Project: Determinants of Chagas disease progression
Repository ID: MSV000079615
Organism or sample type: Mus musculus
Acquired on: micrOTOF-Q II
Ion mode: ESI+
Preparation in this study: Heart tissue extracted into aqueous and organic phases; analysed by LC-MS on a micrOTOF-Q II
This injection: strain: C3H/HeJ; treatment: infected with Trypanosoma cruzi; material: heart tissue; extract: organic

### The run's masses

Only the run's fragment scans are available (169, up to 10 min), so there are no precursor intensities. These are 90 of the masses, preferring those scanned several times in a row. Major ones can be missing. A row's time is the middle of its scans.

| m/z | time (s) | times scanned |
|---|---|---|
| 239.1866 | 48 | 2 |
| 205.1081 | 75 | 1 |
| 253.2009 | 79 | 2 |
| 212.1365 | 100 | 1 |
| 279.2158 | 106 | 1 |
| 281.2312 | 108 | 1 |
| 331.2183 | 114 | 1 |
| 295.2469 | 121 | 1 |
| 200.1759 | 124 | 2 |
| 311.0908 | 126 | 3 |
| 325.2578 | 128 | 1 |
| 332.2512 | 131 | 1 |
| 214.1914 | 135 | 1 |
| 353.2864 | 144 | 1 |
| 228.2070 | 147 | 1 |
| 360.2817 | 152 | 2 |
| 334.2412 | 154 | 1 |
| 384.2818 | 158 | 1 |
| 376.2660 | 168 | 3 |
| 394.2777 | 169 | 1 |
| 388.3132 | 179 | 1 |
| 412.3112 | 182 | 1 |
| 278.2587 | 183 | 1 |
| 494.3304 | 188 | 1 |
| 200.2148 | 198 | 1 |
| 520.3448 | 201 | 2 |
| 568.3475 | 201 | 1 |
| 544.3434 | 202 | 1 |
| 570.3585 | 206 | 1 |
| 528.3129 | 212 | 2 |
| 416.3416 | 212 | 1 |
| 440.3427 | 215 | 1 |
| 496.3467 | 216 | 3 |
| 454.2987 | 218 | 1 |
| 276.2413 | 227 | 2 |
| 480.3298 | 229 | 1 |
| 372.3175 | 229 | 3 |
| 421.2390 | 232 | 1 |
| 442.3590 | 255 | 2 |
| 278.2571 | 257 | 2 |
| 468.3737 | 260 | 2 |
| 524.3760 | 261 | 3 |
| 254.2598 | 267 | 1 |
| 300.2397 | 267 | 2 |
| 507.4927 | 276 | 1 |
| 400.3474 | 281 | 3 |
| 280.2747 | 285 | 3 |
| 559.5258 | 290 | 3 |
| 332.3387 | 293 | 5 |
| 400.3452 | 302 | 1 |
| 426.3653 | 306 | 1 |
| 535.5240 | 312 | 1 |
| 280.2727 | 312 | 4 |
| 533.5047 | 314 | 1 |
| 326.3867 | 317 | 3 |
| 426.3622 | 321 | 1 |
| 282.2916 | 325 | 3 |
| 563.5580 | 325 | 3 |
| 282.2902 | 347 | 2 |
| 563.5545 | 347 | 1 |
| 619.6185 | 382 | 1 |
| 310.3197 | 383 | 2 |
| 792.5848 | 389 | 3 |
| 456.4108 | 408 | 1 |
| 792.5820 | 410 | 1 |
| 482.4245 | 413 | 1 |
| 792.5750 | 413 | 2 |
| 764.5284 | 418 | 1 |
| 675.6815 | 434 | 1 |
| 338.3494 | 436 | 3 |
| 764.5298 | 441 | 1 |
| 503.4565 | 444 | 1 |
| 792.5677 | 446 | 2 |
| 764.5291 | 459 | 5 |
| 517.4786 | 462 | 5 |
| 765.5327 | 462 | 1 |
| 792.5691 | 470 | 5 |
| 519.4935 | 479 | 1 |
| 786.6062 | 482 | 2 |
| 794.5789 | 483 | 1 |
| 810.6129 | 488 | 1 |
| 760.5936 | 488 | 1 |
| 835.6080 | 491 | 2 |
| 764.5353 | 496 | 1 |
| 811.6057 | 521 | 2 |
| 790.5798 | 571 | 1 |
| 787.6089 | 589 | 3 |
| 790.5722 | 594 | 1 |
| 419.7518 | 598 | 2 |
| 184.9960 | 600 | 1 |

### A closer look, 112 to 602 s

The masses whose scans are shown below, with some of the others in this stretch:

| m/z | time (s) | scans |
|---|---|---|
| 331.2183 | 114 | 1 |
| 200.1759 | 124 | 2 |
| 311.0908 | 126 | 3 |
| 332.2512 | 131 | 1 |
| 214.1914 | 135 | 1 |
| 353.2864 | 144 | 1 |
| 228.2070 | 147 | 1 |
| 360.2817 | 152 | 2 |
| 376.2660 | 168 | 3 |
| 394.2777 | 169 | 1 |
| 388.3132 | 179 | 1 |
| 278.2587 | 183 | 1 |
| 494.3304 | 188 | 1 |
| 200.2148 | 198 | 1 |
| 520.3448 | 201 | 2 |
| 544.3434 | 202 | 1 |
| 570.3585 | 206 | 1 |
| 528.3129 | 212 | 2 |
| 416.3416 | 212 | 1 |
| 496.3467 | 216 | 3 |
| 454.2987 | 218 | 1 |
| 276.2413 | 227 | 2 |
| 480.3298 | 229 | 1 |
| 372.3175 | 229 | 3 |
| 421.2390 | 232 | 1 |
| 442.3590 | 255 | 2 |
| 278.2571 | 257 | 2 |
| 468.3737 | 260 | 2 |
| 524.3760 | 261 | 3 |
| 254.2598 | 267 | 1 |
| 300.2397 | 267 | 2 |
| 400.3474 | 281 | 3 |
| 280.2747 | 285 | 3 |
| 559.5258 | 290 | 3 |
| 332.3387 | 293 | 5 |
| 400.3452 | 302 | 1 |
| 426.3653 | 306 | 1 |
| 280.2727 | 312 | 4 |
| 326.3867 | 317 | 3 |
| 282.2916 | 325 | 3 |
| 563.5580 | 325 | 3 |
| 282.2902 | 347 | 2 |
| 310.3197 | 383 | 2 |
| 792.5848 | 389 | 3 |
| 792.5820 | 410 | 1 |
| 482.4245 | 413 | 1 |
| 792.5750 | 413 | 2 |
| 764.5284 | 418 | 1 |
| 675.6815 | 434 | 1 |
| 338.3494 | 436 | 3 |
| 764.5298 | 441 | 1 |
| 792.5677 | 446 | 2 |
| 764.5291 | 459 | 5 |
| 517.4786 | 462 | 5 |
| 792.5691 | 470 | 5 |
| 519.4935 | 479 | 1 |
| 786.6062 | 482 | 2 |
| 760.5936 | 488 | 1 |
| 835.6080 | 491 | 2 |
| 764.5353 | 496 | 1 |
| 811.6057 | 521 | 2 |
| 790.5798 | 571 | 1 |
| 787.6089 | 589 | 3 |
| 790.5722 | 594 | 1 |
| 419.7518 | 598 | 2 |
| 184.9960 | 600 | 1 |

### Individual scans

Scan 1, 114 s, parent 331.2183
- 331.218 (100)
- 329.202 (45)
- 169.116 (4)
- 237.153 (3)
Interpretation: Best ion formula, uncertain: C23H27N2+.

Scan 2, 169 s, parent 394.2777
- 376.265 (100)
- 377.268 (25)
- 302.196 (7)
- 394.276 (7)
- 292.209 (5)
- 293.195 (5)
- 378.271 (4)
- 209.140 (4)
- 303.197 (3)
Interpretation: Neutral losses: H2O to 376.265. Tentative formulas, best first: C19H41NO5P+ 0.34. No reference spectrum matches.

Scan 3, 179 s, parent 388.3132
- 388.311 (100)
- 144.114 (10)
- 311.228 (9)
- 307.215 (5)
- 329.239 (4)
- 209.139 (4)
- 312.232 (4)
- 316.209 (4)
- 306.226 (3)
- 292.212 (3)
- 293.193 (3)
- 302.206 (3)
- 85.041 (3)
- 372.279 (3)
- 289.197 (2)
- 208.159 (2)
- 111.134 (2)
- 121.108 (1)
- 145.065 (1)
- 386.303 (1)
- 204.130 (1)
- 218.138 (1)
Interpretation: Neutral losses: C3H9N to 329.239. No confident formula. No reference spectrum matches.

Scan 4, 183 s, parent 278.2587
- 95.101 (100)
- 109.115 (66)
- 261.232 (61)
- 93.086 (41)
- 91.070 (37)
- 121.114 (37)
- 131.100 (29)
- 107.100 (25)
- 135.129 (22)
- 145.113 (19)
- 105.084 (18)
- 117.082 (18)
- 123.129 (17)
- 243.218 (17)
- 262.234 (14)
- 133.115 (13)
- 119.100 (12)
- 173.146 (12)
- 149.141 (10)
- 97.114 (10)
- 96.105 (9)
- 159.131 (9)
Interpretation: Neutral losses: NH3 to 261.232, H2O + NH3 to 243.218. No confident formula. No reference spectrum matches.

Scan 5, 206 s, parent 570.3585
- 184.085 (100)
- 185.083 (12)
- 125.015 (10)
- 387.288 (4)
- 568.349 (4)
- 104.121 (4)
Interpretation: Tentative formulas, best first: C30H53NO7P+ 0.75. The first would be C30H52NO7P as [M+H]+. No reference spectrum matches.

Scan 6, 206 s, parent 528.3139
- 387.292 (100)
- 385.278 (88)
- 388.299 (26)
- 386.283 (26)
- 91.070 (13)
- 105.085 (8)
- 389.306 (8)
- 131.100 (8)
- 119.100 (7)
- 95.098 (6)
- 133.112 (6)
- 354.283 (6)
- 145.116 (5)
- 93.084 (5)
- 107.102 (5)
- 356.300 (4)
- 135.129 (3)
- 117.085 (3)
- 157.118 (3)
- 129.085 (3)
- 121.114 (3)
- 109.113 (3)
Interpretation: Lipid: LPE 22:5 (C27H46NO7P, [M+H]+).

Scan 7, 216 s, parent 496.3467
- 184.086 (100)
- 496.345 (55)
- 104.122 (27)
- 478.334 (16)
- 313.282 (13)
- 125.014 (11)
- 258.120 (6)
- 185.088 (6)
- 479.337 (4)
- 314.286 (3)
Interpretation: Neutral losses: H2O to 478.334. Best ion formula, uncertain: C24H51NO7P+. This scan alone may not settle the call.

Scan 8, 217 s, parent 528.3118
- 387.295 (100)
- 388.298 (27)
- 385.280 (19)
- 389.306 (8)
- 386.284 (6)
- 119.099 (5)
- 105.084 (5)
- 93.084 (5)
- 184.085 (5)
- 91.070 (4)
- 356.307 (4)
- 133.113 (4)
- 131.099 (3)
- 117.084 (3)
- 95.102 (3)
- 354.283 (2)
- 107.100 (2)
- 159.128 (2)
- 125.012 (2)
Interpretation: Level 3: LPE 22:5 | C27H46NO7P | [M+H]+.

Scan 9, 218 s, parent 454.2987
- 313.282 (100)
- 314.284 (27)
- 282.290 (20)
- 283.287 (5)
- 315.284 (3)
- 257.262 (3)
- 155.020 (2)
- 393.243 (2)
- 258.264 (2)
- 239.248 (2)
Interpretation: Composition C21H45NO7P+; not identified further. This scan alone may not settle the call.

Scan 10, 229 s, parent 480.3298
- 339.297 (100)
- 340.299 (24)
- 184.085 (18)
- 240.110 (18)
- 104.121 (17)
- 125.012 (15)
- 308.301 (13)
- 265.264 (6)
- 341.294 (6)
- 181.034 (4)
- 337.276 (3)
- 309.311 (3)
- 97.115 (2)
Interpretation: Best ion formula, uncertain: C27H46NO6+. The call may need more than this one scan.

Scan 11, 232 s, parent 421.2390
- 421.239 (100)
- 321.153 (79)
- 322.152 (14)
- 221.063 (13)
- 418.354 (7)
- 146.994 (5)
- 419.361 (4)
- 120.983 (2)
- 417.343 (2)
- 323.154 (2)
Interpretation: Tentative formulas, best first: C19H37N2O6S+ 0.09. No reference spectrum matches.

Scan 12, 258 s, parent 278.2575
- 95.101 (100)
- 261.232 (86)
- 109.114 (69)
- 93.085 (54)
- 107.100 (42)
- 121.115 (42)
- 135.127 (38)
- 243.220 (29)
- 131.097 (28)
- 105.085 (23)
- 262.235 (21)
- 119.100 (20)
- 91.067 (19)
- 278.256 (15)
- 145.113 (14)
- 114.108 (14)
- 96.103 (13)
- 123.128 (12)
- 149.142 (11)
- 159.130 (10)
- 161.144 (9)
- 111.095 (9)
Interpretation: Neutral losses: NH3 to 261.232, H2O + NH3 to 243.220. No confident formula. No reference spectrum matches.

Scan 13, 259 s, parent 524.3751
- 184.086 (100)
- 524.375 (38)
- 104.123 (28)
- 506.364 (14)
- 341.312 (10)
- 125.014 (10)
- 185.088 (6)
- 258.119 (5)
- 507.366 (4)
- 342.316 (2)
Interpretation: Neutral losses: H2O to 506.364. Composition C26H55NO7P+; not identified further. Likely class: Glycerophospholipids. This scan alone may not settle the call.

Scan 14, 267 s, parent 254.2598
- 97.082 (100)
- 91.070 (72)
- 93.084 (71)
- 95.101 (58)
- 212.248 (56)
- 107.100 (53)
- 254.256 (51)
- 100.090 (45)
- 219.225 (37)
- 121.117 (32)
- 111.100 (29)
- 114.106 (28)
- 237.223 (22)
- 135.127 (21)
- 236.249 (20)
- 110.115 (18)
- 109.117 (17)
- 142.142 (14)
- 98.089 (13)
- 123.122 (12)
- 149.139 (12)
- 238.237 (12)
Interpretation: Neutral losses: H2O to 236.249, C2H2O to 212.248. No confident formula. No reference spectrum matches.

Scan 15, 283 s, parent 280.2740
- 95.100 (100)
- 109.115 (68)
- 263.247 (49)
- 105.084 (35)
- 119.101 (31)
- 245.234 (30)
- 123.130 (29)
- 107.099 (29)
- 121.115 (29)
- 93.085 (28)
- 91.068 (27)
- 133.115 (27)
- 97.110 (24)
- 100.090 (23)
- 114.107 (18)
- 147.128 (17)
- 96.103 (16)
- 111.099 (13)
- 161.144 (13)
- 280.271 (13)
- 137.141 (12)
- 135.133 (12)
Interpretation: Neutral losses: NH3 to 263.247, H2O + NH3 to 245.234. No confident formula. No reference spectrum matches.

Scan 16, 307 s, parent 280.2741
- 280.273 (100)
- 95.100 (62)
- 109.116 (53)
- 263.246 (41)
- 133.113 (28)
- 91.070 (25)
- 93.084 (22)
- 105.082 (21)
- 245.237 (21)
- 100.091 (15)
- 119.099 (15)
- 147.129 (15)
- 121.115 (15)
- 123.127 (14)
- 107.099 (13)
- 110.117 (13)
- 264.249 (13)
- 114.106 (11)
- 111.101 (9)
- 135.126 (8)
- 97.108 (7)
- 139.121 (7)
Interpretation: Neutral losses: NH3 to 263.246, H2O + NH3 to 245.237. No confident formula. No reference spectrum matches.

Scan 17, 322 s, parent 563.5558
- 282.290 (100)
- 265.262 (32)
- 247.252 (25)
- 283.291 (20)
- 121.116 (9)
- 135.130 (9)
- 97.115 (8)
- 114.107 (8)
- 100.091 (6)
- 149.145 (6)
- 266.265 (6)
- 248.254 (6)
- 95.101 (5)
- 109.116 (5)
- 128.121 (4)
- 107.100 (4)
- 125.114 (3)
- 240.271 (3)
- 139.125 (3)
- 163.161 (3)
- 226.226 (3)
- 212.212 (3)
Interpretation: Tentative formulas, best first: C36H71N2O2+ 0.13. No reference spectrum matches.

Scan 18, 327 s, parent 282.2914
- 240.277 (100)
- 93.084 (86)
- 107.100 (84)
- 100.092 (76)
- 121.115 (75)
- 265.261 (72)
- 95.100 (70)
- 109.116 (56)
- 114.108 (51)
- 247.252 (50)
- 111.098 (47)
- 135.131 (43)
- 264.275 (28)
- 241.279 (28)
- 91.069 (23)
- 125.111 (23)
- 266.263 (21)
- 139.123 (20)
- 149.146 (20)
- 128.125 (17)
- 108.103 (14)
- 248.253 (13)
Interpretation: Neutral losses: H2O + NH3 to 247.252. No confident formula. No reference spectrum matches.

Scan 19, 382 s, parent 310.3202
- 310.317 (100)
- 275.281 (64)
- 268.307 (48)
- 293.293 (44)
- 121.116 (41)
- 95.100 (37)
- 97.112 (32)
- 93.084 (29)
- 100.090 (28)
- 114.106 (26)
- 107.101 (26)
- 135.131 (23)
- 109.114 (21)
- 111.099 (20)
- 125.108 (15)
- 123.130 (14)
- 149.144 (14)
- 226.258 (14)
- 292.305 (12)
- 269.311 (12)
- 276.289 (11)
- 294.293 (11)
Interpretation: Neutral losses: NH3 to 293.293, H2O + NH3 to 275.281, C2H2O to 268.307. No confident formula. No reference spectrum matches.

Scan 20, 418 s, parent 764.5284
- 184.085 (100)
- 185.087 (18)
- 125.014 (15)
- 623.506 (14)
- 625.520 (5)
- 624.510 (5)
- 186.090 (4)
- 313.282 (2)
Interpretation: Neutral losses: C2H8NO4P to 623.506. Best ion formula, uncertain: C43H75NO8P+. Likely class: Glycerophospholipids.

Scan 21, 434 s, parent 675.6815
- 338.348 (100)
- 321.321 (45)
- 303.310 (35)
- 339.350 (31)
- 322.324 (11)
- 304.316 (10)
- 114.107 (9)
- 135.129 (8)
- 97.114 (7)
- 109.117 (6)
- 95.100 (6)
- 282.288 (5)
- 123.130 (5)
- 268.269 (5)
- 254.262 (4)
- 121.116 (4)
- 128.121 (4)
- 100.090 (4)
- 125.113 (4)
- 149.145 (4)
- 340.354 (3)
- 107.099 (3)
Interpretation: Best ion formula, uncertain: C44H87N2O2+. This ion alone may not settle the call. Much of the strong signal is not assigned to this ion.

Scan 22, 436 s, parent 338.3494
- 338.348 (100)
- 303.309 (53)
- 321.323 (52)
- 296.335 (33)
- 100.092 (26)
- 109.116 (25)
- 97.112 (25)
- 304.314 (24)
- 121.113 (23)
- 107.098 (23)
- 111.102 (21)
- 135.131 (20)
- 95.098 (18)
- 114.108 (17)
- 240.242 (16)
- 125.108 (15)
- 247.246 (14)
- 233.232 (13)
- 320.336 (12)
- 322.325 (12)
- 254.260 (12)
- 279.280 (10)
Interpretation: Neutral losses: NH3 to 321.323, H2O to 320.336, H2O + NH3 to 303.309. No confident formula. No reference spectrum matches.

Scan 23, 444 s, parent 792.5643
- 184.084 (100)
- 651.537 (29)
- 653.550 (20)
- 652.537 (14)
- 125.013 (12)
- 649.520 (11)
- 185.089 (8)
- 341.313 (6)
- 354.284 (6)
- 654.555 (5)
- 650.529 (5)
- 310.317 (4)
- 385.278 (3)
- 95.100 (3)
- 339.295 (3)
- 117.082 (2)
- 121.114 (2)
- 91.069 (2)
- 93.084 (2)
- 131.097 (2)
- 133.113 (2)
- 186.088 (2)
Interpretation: Neutral losses: C2H8NO4P to 651.537. Best ion formula, uncertain: C45H79NO8P+. Likely class: Glycerophospholipids.

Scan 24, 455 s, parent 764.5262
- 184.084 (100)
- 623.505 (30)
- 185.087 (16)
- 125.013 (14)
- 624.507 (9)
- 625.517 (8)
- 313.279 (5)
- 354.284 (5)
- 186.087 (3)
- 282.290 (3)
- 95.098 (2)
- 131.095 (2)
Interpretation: Lipid: PE 38:6 (C43H74NO8P, [M+H]+).

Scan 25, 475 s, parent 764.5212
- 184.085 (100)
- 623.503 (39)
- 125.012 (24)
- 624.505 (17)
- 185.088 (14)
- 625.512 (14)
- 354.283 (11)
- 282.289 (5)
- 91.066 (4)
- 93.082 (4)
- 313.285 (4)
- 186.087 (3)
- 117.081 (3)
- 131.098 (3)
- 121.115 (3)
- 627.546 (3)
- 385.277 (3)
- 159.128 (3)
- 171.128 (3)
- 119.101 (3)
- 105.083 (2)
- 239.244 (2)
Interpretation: Neutral losses: C2H8NO4P to 623.503. C43H75NO8P+; most likely C43H74NO8P as [M+H]+. No structure assigned. This scan alone may not settle the call.

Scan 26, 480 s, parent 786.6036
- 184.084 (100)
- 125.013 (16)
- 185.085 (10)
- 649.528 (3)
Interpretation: Best ion formula, uncertain: C44H85NO8P+.

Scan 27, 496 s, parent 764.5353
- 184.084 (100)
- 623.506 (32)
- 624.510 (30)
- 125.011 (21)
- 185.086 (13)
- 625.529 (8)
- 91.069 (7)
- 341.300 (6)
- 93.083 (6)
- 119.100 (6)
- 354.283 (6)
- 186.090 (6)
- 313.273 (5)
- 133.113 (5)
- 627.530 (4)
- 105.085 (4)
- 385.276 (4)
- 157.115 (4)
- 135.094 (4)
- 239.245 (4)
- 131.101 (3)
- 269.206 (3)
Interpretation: Best ion formula, uncertain: C43H75NO8P+.

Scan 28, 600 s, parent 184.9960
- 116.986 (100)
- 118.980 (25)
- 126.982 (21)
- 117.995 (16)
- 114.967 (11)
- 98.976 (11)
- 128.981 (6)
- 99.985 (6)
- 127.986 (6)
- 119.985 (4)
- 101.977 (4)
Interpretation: Likely inorganic or metal-containing ion.

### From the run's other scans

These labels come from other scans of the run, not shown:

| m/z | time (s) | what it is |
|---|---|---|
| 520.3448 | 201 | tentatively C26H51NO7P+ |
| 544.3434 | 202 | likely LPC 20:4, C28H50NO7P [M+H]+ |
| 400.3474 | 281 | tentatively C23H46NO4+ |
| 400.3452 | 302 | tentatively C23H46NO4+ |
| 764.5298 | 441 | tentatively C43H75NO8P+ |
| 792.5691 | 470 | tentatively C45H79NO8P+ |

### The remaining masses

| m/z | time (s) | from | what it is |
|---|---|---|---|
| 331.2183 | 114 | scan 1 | tentatively C23H27N2+ |
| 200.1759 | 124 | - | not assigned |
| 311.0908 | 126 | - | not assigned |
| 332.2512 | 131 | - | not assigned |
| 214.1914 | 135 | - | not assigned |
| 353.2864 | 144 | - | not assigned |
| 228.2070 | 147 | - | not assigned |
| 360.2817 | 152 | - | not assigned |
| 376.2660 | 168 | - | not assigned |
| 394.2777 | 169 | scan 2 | not assigned |
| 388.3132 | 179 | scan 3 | not assigned |
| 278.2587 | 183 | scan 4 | not assigned |
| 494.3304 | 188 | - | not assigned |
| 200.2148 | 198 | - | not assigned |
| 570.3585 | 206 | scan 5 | not assigned |
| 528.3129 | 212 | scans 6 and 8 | LPE 22:5, C27H46NO7P [M+H]+ |
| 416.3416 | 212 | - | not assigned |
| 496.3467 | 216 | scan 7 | tentatively C24H51NO7P+ |
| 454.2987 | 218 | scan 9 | probably C21H45NO7P+ |
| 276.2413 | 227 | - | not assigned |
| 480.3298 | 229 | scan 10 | tentatively C27H46NO6+ |
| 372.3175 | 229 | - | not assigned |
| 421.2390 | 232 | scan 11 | not assigned |
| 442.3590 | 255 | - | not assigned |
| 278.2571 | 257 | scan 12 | not assigned |
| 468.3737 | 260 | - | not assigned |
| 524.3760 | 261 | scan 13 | probably C26H55NO7P+ |
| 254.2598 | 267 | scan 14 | not assigned |
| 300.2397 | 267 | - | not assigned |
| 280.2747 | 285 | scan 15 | not assigned |
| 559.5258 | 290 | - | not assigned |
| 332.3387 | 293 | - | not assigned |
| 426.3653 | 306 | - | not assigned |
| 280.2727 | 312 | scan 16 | not assigned |
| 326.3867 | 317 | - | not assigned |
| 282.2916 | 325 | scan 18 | not assigned |
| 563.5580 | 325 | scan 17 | not assigned |
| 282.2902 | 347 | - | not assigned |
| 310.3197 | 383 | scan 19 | not assigned |
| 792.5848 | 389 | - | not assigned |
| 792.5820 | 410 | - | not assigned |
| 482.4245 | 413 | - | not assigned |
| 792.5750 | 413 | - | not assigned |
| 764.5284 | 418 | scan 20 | tentatively C43H75NO8P+ |
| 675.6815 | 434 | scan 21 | tentatively C44H87N2O2+ (the spectrum may be mixed) |
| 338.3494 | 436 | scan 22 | not assigned |
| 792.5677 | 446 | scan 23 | tentatively C45H79NO8P+ |
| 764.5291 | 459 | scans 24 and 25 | PE 38:6, C43H74NO8P [M+H]+ |
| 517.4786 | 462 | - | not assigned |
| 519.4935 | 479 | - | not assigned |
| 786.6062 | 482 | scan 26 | tentatively C44H85NO8P+ |
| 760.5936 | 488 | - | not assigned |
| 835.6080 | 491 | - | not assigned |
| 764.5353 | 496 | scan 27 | tentatively C43H75NO8P+ |
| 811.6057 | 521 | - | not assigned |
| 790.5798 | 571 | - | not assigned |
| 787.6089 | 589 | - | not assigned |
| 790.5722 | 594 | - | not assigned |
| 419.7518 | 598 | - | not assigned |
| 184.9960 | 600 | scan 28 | probably an inorganic or metal-containing ion |